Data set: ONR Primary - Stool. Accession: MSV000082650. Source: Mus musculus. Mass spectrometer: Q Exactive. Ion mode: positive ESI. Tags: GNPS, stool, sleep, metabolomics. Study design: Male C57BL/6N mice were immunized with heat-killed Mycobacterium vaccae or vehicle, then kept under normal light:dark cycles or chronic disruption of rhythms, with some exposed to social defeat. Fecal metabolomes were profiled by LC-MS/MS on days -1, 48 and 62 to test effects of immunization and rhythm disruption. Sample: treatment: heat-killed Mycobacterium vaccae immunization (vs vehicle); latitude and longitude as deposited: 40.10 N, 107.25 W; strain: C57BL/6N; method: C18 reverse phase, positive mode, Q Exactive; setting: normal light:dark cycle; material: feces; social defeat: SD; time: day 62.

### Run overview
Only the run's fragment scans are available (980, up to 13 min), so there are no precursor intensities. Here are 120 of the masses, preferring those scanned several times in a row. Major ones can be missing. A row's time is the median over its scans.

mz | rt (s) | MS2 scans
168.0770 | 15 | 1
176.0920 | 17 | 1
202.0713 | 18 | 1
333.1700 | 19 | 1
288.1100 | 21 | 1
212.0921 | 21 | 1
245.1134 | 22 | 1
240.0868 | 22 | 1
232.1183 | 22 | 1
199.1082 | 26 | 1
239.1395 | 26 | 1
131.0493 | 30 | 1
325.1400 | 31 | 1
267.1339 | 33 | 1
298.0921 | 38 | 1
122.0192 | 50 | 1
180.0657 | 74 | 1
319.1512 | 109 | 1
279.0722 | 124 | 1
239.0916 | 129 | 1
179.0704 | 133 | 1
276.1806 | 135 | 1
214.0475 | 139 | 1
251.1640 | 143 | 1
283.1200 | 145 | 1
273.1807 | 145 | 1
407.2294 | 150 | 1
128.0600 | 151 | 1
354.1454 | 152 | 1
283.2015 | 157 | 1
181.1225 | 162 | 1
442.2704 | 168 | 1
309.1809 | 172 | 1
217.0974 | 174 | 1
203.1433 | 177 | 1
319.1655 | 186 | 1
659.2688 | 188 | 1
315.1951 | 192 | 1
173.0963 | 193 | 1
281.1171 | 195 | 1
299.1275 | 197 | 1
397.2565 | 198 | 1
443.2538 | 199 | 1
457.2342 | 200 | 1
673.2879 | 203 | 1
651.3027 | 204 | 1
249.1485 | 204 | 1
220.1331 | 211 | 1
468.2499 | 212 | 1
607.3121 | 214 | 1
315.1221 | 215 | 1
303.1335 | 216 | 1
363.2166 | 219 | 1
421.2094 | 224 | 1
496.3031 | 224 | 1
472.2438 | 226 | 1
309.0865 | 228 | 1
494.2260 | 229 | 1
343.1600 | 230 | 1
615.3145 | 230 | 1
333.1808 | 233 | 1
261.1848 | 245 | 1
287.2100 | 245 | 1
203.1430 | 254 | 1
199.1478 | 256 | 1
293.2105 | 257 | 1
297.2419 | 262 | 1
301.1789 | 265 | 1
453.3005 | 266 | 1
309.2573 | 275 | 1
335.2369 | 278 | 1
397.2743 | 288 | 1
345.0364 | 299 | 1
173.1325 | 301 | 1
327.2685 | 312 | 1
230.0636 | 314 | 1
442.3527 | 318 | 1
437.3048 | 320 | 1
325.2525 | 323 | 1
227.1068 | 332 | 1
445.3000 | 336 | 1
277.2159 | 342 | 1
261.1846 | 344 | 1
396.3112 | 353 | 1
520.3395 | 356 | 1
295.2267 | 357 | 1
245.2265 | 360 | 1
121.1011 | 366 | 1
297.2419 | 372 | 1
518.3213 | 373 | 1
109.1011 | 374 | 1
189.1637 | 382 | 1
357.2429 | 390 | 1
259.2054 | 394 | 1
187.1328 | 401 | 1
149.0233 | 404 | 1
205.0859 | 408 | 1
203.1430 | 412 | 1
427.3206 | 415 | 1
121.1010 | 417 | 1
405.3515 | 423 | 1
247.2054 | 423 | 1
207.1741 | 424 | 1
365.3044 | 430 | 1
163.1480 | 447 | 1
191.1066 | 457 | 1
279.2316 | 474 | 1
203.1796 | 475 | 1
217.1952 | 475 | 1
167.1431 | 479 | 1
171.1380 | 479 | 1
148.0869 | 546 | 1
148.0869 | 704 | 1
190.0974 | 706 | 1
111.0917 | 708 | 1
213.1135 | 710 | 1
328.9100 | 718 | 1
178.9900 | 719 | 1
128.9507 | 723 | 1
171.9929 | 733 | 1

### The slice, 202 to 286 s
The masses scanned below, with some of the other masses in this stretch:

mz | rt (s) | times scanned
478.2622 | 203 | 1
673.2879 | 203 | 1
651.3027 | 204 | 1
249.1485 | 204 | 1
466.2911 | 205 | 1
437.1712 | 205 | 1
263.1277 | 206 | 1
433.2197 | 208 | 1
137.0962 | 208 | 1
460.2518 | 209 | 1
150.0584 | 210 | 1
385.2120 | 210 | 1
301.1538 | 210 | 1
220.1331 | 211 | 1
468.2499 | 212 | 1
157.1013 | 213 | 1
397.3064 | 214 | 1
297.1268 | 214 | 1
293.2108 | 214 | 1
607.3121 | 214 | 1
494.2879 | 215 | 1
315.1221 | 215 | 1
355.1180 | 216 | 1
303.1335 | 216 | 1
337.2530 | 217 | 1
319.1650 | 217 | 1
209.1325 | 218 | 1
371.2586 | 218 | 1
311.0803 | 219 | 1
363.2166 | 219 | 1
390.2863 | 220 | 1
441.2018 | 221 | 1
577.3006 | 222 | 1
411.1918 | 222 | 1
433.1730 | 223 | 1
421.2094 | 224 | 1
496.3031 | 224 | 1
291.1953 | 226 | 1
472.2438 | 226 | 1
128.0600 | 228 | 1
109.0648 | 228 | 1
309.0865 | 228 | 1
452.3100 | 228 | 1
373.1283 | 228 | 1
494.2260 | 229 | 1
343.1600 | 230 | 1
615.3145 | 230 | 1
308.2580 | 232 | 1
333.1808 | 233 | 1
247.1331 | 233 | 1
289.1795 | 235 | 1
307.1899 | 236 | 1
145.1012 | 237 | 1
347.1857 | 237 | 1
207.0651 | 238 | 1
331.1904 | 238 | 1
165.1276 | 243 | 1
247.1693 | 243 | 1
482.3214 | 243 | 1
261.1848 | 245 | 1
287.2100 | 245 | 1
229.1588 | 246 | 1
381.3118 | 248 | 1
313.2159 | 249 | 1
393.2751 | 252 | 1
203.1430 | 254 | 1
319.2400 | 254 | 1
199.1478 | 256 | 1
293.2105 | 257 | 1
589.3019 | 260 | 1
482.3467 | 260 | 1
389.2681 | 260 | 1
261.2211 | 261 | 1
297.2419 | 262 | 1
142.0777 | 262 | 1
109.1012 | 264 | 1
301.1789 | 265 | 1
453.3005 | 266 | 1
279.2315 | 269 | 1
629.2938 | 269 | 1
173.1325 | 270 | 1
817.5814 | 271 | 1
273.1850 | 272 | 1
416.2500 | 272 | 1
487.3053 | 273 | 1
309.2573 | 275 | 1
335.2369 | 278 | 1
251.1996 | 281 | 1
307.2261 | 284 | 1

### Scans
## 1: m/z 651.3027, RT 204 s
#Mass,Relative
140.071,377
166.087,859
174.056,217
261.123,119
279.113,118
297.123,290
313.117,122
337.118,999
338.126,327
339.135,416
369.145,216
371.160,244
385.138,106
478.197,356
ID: Likely formula C34H42N4O9 ([M+H]+, ion C34H43N4O9+).
Assigned peaks:
  478.197 C26H28N3O6+
  371.160 C20H23N2O5+
  369.145 C20H21N2O5+
  339.135 C19H19N2O4+
  338.126 C16H20NO7+
  337.118 C19H17N2O4+
  313.117 C17H17N2O4+
  297.123 C17H17N2O3+
  279.113 C17H15N2O2+
  261.123 C14H17N2O3+
  174.056 C10H8NO2+
  166.087 C9H12NO2+
  140.071 C7H10NO2+

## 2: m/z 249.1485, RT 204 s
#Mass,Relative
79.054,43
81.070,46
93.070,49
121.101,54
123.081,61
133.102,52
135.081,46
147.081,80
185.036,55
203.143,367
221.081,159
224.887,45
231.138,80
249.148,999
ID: Likely formula C15H20O3 ([M+H]+, ion C15H21O3+).
Assigned peaks:
  249.148 C15H21O3+ (precursor)
  231.138 C15H19O2+ (H2O lost)
  203.143 C14H19O+ (CH2O2 lost)
  147.081 C10H11O+
  135.081 C9H11O+
  133.102 C10H13+
  123.081 C8H11O+
  121.101 C9H13+
  93.070 C7H9+
  81.070 C6H9+
  79.054 C6H7+
Ranked candidates for C15H20O3 [M+H]+:
  Terrecyclic Acid, C=C1C(=O)CC2C3CCC(C(=O)O)C12CC3(C)C (6%)
  Quadrone, CC1(C)CC23C4COC(=O)C2CCC1C3CC4=O (6%)
  CC1=CC(=O)C2C3C1C2(C)CCCC3(C)C(=O)O (in silico) (3%)
  something else (85%)

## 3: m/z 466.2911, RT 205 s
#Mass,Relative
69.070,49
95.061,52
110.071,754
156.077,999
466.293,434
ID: Ion formula probably C24H40N3O6+. Likely class: Carboxylic acids and derivatives.
Assigned peaks:
  466.293 C24H40N3O6+ (precursor)
  156.077 C6H10N3O2+
  110.071 C5H8N3+
  95.061 C5H7N2+
  69.070 C5H9+

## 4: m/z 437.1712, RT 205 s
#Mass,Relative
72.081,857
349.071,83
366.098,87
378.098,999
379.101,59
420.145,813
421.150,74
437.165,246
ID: Ion formula probably C24H25N2O6+.
Assigned peaks:
  420.145 C24H22NO6+ (NH3 lost)
  378.098 C21H16NO6+ (C3H9N lost)
  366.098 C20H16NO6+ (C4H9N lost)
  349.071 C20H13O6+ (C4H12N2 lost)
  72.081 C4H10N+

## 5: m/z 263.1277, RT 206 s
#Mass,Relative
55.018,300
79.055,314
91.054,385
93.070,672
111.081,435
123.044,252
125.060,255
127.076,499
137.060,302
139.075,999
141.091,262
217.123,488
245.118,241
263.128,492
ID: Formula only (level 4): ion C15H19O4+; adduct uncertain.
Assigned peaks:
  263.128 C15H19O4+ (precursor)
  245.118 C15H17O3+ (H2O lost)
  217.123 C14H17O2+ (CH2O2 lost)
  141.091 C8H13O2+
  139.075 C8H11O2+
  137.060 C8H9O2+
  127.076 C7H11O2+
  125.060 C7H9O2+
  123.044 C7H7O2+
  111.081 C7H11O+
  93.070 C7H9+
  91.054 C7H7+
  79.055 C6H7+
  55.018 C3H3O+

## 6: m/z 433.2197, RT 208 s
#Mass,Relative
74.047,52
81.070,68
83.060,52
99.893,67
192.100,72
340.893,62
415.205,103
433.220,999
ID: Likely formula C22H34O7 ([M+Na]+, ion C22H34NaO7+).

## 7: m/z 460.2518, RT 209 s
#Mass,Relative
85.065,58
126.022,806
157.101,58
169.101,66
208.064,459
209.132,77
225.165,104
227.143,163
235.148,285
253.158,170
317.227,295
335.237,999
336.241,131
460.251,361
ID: Ion formula probably C26H38NO4S+.
Assigned peaks:
  460.251 C26H38NO4S+ (precursor)
  335.237 C24H31O+
  317.227 C24H29+
  253.158 C18H21O+
  235.148 C18H19+
  227.143 C16H19O+
  225.165 C17H21+
  209.132 C16H17+
  208.064 C7H14NO4S+
  169.101 C13H13+
  157.101 C12H13+
  126.022 C2H8NO3S+
  85.065 C5H9O+
Ranked candidates for C26H41NO6S [M+H-2H2O]+:
  CC(CCC(=O)NCCS(=O)(=O)O)C1CCC2C3C(=O)CC4CC(O)CCC4(C)C3C=CC12C (in silico) (12%)
  something else (88%)

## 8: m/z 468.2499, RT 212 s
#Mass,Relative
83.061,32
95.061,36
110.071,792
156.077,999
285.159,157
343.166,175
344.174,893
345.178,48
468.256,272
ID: By mass alone: 156.077 C6H10N3O2+, 110.071 C5H8N3+. Often a marker: 110.071 (histidine immonium); isomers are possible. Formula candidates: C26H34N3O5+ 0.38. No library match.

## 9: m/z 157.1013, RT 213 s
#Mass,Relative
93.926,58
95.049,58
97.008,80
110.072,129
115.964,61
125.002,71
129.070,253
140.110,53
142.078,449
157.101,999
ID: Composition C12H13+; not identified further. This scan alone may not settle the call.
Assigned peaks:
  157.101 C12H13+ (precursor)
  142.078 C11H10+•
  129.070 C10H9+ (C2H4 lost)

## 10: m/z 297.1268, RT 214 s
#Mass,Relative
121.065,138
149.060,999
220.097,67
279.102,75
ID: Ion formula probably C14H21N2O3S+.
Assigned peaks:
  220.097 C12H14NO3+ (C2H7NS lost)
  149.060 C9H9O2+
  121.065 C8H9O+

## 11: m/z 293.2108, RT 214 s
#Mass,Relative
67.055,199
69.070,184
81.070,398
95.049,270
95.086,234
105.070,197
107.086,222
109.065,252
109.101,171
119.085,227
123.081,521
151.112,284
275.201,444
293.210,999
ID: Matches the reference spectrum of FA 18:2;O3: C18H32O5, ion [M+H-2H2O]+.
Assigned peaks:
  293.210 C18H29O3+ (precursor)
  275.201 C18H27O2+ (H2O lost)
  151.112 C10H15O+
  123.081 C8H11O+
  119.085 C9H11+
  109.101 C8H13+
  109.065 C7H9O+
  107.086 C8H11+
  105.070 C8H9+
  95.086 C7H11+
  95.049 C6H7O+
  81.070 C6H9+
  69.070 C5H9+
  67.055 C5H7+

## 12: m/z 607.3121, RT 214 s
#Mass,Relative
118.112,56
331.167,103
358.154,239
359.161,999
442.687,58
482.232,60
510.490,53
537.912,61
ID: Likely formula C33H42N4O7 ([M+H]+, ion C33H43N4O7+). Likely class: Tetrapyrroles and derivatives.
Assigned peaks:
  482.232 C31H32NO4+
  359.161 C19H23N2O5+
  358.154 C22H20N3O2+
  331.167 C18H23N2O4+

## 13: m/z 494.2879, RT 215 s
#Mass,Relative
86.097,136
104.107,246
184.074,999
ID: Composition C23H45NO8P+; not identified further.
Assigned peaks:
  184.074 C5H15NO4P+
  104.107 C5H14NO+
  86.097 C5H12N+

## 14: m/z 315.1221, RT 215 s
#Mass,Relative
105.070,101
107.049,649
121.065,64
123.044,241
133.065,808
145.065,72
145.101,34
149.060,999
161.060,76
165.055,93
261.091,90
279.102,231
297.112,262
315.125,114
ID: Likely formula C18H18O5 ([M+H]+, ion C18H19O5+). Likely class: Furanoid lignans.
Assigned peaks:
  315.125 C18H19O5+ (precursor)
  297.112 C18H17O4+ (H2O lost)
  279.102 C18H15O3+ (2 H2O lost)
  261.091 C18H13O2+ (3 H2O lost)
  165.055 C9H9O3+
  161.060 C10H9O2+
  149.060 C9H9O2+
  145.065 C10H9O+
  133.065 C9H9O+
  123.044 C7H7O2+
  121.065 C8H9O+
  107.049 C7H7O+
  105.070 C8H9+
Ranked candidates for C18H18O5 [M+H]+:
  5-Hydroxyenterolactone, O=C1OCC(Cc2cccc(O)c2)C1Cc1cc(O)cc(O)c1 (26%)
  4'-Hydroxyenterolactone, O=C1OCC(Cc2ccc(O)c(O)c2)C1Cc1cccc(O)c1 (10%)
  4-Hydroxyenterolactone, O=C1OCC(Cc2cccc(O)c2)C1Cc1ccc(O)c(O)c1 (8%)
  6'-Hydroxyenterolactone, O=C1OCC(Cc2cc(O)ccc2O)C1Cc1cccc(O)c1 (4%)
  6-Hydroxyenterolactone, O=C1OCC(Cc2cccc(O)c2)C1Cc1cc(O)ccc1O (4%)
  something else (48%)

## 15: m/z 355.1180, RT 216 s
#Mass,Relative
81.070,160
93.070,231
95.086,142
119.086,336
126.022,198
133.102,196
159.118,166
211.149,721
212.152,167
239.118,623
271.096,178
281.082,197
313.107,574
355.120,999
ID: Composition C20H19O6+; not identified further. This scan alone may not settle the call.
Assigned peaks:
  355.120 C20H19O6+ (precursor)
  313.107 C18H17O5+ (C2H2O lost)
  281.082 C17H13O4+ (C3H6O2 lost)
  271.096 C16H15O4+ (C4H4O2 lost)
  159.118 C12H15+
  133.102 C10H13+
  119.086 C9H11+
  95.086 C7H11+
  93.070 C7H9+
  81.070 C6H9+
Ranked candidates for C20H18O6 [M+H]+:
  Triacetyl resveratrol, CC(=O)Oc1ccc(C=Cc2cc(OC(C)=O)cc(OC(C)=O)c2)cc1 (9%)
  COc1cc(C=CC=O)cc(-c2cc(C=CC=O)cc(OC)c2O)c1O (6%)
  COc1cc(-c2oc3c(OC)cc(C=CCO)cc3c2C=O)ccc1O (3%)
  something else (82%)

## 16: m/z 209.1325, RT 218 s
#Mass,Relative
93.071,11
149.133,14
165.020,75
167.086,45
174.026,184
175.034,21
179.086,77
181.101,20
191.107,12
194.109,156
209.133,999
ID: Composition C16H17+; not identified further. This scan alone may not settle the call.
Assigned peaks:
  209.133 C16H17+ (precursor)
  194.109 C15H14+•
  181.101 C14H13+ (C2H4 lost)
  179.086 C14H11+ (C2H6 lost)
  167.086 C13H11+ (C3H6 lost)
  93.071 C7H9+

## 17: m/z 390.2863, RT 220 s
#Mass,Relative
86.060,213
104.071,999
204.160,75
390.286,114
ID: Formula candidates: C20H40NO6+ 0.78. Top candidate: [M+H]+ of C20H39NO6. If C20H40NO6+: fragments: 204.160 C10H22NO3+, 104.071 C4H10NO2+, 86.060 C4H8NO+. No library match.

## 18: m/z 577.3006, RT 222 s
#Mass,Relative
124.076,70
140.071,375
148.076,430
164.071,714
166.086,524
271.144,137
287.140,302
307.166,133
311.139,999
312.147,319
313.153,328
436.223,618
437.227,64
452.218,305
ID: Ion formula probably C32H41N4O6+.
Assigned peaks:
  452.218 C25H30N3O5+
  436.223 C25H30N3O4+
  313.153 C15H23NO6+•
  312.147 C18H20N2O3+•
  311.139 C18H19N2O3+
  307.166 C16H23N2O4+
  287.140 C16H19N2O3+
  271.144 C16H19N2O2+
  166.086 C9H12NO2+
  164.071 C9H10NO2+
  148.076 C9H10NO+
  140.071 C7H10NO2+
  124.076 C7H10NO+

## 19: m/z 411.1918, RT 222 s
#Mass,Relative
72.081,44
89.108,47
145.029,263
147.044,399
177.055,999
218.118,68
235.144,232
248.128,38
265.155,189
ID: [M+H]+ of C23H26N2O5, probably COc1cc(C=CC(=O)NCCCCNC(=O)C=Cc2ccc(O)cc2)ccc1O.
Assigned peaks:
  265.155 C14H21N2O3+
  235.144 C13H19N2O2+ from *NCCCCNC(=O)C=Cc1ccc(O)cc1
  218.118 C13H16NO2+ from *CCCCNC(=O)C=Cc1ccc(O)cc1
  177.055 C10H9O3+ feruloyl acylium
  147.044 C9H7O2+ coumaroyl acylium
  145.029 C9H5O2+
  89.108 C4H13N2+
  72.081 C4H10N+
Ranked candidates for C23H26N2O5 [M+H]+:
  COc1cc(C=CC(=O)NCCCCNC(=O)C=Cc2ccc(O)cc2)ccc1O (73%)
  Coumaroyl feruloylputrescine, COc1cc(C=CC(=O)N(CCCCN)C(=O)C=Cc2ccc(O)cc2)ccc1O (4%)
  something else (23%)

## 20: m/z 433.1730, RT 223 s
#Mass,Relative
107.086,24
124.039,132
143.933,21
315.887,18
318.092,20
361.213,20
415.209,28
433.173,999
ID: Comes out with scan 19, and together they fit one molecule, C23H26N2O5, as [M+H]+ there and [M+Na]+ here. The ion is then C23H26N2NaO5+.
Assigned peaks:
  433.173 C23H26N2NaO5+ (precursor)
  124.039 C6H6NO2+
  107.086 C8H11+

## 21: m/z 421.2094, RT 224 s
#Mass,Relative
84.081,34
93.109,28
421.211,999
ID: Ion formula probably C23H30N2NaO4+. This scan alone may not settle the call.
Assigned peaks:
  421.211 C23H30N2NaO4+ (precursor)
  84.081 C5H10N+

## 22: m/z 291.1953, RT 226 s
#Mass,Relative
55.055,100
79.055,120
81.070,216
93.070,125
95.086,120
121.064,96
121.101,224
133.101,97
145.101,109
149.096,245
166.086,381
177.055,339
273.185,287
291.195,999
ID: Composition C18H27O3+; not identified further.
Assigned peaks:
  291.195 C18H27O3+ (precursor)
  273.185 C18H25O2+ (H2O lost)
  177.055 C10H9O3+
  149.096 C10H13O+
  145.101 C11H13+
  133.101 C10H13+
  121.101 C9H13+
  121.064 C8H9O+
  95.086 C7H11+
  93.070 C7H9+
  81.070 C6H9+
  79.055 C6H7+
  55.055 C4H7+
Ranked candidates for C18H26O3 [M+H]+:
  12-[(1Z,3Z)-hexa-1,3-dienoxy]dodeca-6,9,11-trienoic acid, CCC=CC=COC=CC=CCC=CCCCCC(=O)O (6%)
  something else (94%)

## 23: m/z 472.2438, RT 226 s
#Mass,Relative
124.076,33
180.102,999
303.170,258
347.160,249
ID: Formula candidates: C25H34N3O6+ 0.47. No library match.

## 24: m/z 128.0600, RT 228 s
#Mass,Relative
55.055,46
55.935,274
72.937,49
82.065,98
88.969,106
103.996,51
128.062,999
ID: By mass alone: 82.065 C5H8N+, 55.055 C4H7+. No confident formula. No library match.

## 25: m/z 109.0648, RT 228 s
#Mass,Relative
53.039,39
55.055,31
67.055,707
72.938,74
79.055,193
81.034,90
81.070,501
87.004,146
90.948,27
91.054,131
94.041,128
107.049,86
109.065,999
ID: Composition C7H9O+; not identified further.
Assigned peaks:
  109.065 C7H9O+ (precursor)
  94.041 C6H6O+•
  91.054 C7H7+ (H2O lost)
  81.070 C6H9+ (CO lost)
  81.034 C5H5O+ (C2H4 lost)
  79.055 C6H7+ (CH2O lost)
  67.055 C5H7+ (C2H2O lost)
  55.055 C4H7+ (C3H2O lost)
  53.039 C4H5+ (C3H4O lost)

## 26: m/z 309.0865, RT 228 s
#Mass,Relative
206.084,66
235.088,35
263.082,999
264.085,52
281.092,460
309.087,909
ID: [M+H]+ of C17H12N2O4, probably Flazin, O=C(O)c1cc2c([nH]c3ccccc32)c(-c2ccc(CO)o2)n1.
Assigned peaks:
  309.087 C17H13N2O4+ (precursor)
  281.092 C16H13N2O3+ (CO lost)
  263.082 C16H11N2O2+ (CH2O2 lost)
Ranked candidates for C17H12N2O4 [M+H]+:
  Flazin, O=C(O)c1cc2c([nH]c3ccccc32)c(-c2ccc(CO)o2)n1 (76%)
  something else (24%)

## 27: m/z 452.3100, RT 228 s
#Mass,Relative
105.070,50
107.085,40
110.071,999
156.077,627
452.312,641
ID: Composition C24H42N3O5+; not identified further. Likely class: Carboxylic acids and derivatives. This scan alone may not settle the call.
Assigned peaks:
  452.312 C24H42N3O5+ (precursor)
  156.077 C6H10N3O2+
  110.071 C5H8N3+
  107.085 C8H11+
  105.070 C8H9+

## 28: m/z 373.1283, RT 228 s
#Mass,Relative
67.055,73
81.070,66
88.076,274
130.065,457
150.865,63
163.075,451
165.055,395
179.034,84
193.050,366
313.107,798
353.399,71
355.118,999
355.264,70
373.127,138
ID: Likely formula C20H20O7 ([M+H]+, ion C20H21O7+). This scan alone may not settle the call.
Assigned peaks:
  373.127 C20H21O7+ (precursor)
  355.118 C20H19O6+ (H2O lost)
  313.107 C18H17O5+ (C2H4O2 lost)
  193.050 C10H9O4+
  179.034 C9H7O4+
  165.055 C9H9O3+
  163.075 C10H11O2+
  81.070 C6H9+
  67.055 C5H7+
Ranked candidates for C20H20O7 [M+H]+:
  COc1cc(C=CC(=O)O)ccc1Oc1ccc(CCC(=O)O)cc1OC (in silico) (14%)
  something else (86%)

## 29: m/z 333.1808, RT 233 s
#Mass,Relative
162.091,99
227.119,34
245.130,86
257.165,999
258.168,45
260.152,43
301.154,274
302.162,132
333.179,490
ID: Likely formula C18H24N2O4 ([M+H]+, ion C18H25N2O4+).
Assigned peaks:
  333.179 C18H25N2O4+ (precursor)
  302.162 C17H22N2O3+•
  301.154 C17H21N2O3+ (CH4O lost)
  257.165 C16H21N2O+ (C2H4O3 lost)
  245.130 C14H17N2O2+ (C4H8O2 lost)
  162.091 C10H12NO+

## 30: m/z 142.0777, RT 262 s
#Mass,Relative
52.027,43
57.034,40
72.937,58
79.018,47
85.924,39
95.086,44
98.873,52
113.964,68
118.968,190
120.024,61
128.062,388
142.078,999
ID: No confident formula. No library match.

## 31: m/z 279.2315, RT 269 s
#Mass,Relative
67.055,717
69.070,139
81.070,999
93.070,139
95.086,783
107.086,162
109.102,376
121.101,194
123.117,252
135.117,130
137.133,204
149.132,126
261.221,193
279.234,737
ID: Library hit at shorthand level: FA 18:2;O | C18H32O3 | [M+H-H2O]+. The places of the oxygens and of any double bond are not determined.
Assigned peaks:
  279.234 C18H31O2+ (precursor)
  261.221 C18H29O+ (H2O lost)
  149.132 C11H17+
  137.133 C10H17+
  135.117 C10H15+
  123.117 C9H15+
  121.101 C9H13+
  109.102 C8H13+
  107.086 C8H11+
  95.086 C7H11+
  93.070 C7H9+
  81.070 C6H9+
  69.070 C5H9+
  67.055 C5H7+

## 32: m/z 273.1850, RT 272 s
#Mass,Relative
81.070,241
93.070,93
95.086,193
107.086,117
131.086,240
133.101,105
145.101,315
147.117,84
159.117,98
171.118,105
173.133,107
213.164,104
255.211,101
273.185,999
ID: Composition C18H25O2+; not identified further.
Assigned peaks:
  273.185 C18H25O2+ (precursor)
  213.164 C16H21+ (C2H4O2 lost)
  173.133 C13H17+
  171.118 C13H15+
  159.117 C12H15+
  147.117 C11H15+
  145.101 C11H13+
  133.101 C10H13+
  131.086 C10H11+
  107.086 C8H11+
  95.086 C7H11+
  93.070 C7H9+
  81.070 C6H9+

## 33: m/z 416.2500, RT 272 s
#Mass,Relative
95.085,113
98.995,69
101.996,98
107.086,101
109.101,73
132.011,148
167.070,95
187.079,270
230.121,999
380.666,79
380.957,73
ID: By mass alone: 109.101 C8H13+, 107.086 C8H11+, 95.085 C7H11+. No confident formula. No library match.

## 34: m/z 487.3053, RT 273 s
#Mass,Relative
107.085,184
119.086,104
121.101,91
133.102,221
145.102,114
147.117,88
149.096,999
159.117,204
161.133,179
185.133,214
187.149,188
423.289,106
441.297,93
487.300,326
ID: Composition C29H43O6+; not identified further.
Assigned peaks:
  423.289 C28H39O3+ (CH2O2 + H2O lost)
  187.149 C14H19+
  185.133 C14H17+
  161.133 C12H17+
  159.117 C12H15+
  149.096 C10H13O+
  147.117 C11H15+
  145.102 C11H13+
  133.102 C10H13+
  121.101 C9H13+
  119.086 C9H11+
  107.085 C8H11+

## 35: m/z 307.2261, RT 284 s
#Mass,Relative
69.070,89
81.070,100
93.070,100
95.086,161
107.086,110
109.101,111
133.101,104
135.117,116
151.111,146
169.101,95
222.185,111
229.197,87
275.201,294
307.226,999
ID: Composition C19H31O3+; not identified further.
Assigned peaks:
  307.226 C19H31O3+ (precursor)
  275.201 C18H27O2+ (CH4O lost)
  151.111 C10H15O+
  135.117 C10H15+
  133.101 C10H13+
  109.101 C8H13+
  107.086 C8H11+
  95.086 C7H11+
  93.070 C7H9+
  81.070 C6H9+
  69.070 C5H9+
Ranked candidates for C19H30O3 [M+H]+:
  CCC=CCC1C(=O)C=CC1CCCCCCCC(=O)OC (12%)
  CCCC=CC1=C(CCCCCCCC(=O)OC)C(=O)CC1 (5%)
  something else (83%)

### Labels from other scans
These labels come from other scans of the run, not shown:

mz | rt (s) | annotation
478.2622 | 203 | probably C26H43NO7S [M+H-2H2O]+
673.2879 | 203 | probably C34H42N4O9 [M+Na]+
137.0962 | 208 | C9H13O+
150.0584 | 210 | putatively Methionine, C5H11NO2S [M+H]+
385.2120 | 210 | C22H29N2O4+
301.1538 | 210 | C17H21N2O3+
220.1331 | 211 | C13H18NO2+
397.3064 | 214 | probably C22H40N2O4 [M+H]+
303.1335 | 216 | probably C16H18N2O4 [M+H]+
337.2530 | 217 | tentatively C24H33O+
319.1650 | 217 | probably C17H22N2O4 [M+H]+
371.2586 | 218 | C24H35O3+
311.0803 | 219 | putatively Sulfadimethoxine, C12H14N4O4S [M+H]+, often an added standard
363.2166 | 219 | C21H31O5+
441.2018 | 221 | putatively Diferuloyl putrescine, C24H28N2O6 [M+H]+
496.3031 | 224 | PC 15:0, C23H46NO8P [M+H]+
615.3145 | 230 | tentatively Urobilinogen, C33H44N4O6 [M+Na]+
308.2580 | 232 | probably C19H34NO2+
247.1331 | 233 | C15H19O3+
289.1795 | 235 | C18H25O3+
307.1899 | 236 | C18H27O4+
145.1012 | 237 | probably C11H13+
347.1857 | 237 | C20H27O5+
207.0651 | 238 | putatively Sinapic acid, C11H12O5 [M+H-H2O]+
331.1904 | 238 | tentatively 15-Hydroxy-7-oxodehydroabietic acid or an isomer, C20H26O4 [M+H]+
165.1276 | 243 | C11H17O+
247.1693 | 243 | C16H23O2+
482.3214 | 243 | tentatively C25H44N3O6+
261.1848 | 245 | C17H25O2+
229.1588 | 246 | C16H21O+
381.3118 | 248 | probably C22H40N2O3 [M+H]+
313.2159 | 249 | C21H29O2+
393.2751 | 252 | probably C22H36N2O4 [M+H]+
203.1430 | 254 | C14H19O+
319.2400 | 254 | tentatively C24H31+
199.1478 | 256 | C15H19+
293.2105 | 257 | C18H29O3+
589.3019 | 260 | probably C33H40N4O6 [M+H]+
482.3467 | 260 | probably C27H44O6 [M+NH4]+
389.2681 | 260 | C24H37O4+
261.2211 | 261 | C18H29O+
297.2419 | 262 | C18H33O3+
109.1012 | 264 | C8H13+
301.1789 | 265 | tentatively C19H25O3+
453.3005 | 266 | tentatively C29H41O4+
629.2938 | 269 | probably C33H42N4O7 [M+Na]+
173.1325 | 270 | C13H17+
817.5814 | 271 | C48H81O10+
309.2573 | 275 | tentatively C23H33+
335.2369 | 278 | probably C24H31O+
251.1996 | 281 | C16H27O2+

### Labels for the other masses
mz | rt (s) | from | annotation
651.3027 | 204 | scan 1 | probably C34H42N4O9 [M+H]+
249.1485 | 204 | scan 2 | probably C15H20O3 [M+H]+
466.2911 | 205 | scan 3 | tentatively C24H40N3O6+
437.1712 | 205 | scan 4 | tentatively C24H25N2O6+
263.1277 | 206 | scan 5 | C15H19O4+
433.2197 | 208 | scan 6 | probably C22H34O7 [M+Na]+
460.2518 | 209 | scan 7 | tentatively C26H38NO4S+
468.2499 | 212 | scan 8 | unknown
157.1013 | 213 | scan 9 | probably C12H13+
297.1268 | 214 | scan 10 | tentatively C14H21N2O3S+
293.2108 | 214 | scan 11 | putatively FA 18:2;O3, C18H32O5 [M+H-2H2O]+
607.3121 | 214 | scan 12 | probably C33H42N4O7 [M+H]+
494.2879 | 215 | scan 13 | C23H45NO8P+
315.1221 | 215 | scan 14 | probably C18H18O5 [M+H]+
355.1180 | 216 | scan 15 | probably C20H19O6+
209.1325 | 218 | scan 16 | probably C16H17+
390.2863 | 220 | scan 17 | unknown
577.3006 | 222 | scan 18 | tentatively C32H41N4O6+
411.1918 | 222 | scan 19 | likely COc1cc(C=CC(=O)NCCCCNC(=O)C=Cc2ccc(O)cc2)ccc1O, C23H26N2O5 [M+H]+
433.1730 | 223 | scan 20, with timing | probably [M+Na]+ of the molecule that gives 411.1918 (C23H26N2O5)
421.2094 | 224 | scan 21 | tentatively C23H30N2NaO4+
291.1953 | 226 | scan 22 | C18H27O3+
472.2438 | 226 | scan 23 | unknown
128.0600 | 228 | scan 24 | unknown
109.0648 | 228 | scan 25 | C7H9O+
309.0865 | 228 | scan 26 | likely Flazin, C17H12N2O4 [M+H]+
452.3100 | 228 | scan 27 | probably C24H42N3O5+
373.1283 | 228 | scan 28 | probably C20H20O7 [M+H]+
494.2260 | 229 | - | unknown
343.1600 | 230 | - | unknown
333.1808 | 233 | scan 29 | probably C18H24N2O4 [M+H]+
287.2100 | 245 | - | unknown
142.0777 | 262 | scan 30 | unknown
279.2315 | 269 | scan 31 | putatively FA 18:2;O, C18H32O3 [M+H-H2O]+
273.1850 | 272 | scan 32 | C18H25O2+
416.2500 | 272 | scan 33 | unknown
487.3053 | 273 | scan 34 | C29H43O6+
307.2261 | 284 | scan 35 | C19H31O3+

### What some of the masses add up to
- At 222 s, 2 masses probably come from one molecule, likely COc1cc(C=CC(=O)NCCCCNC(=O)C=Cc2ccc(O)cc2)ccc1O (C23H26N2O5): 411.1918 [M+H]+ and 433.1730 [M+Na]+.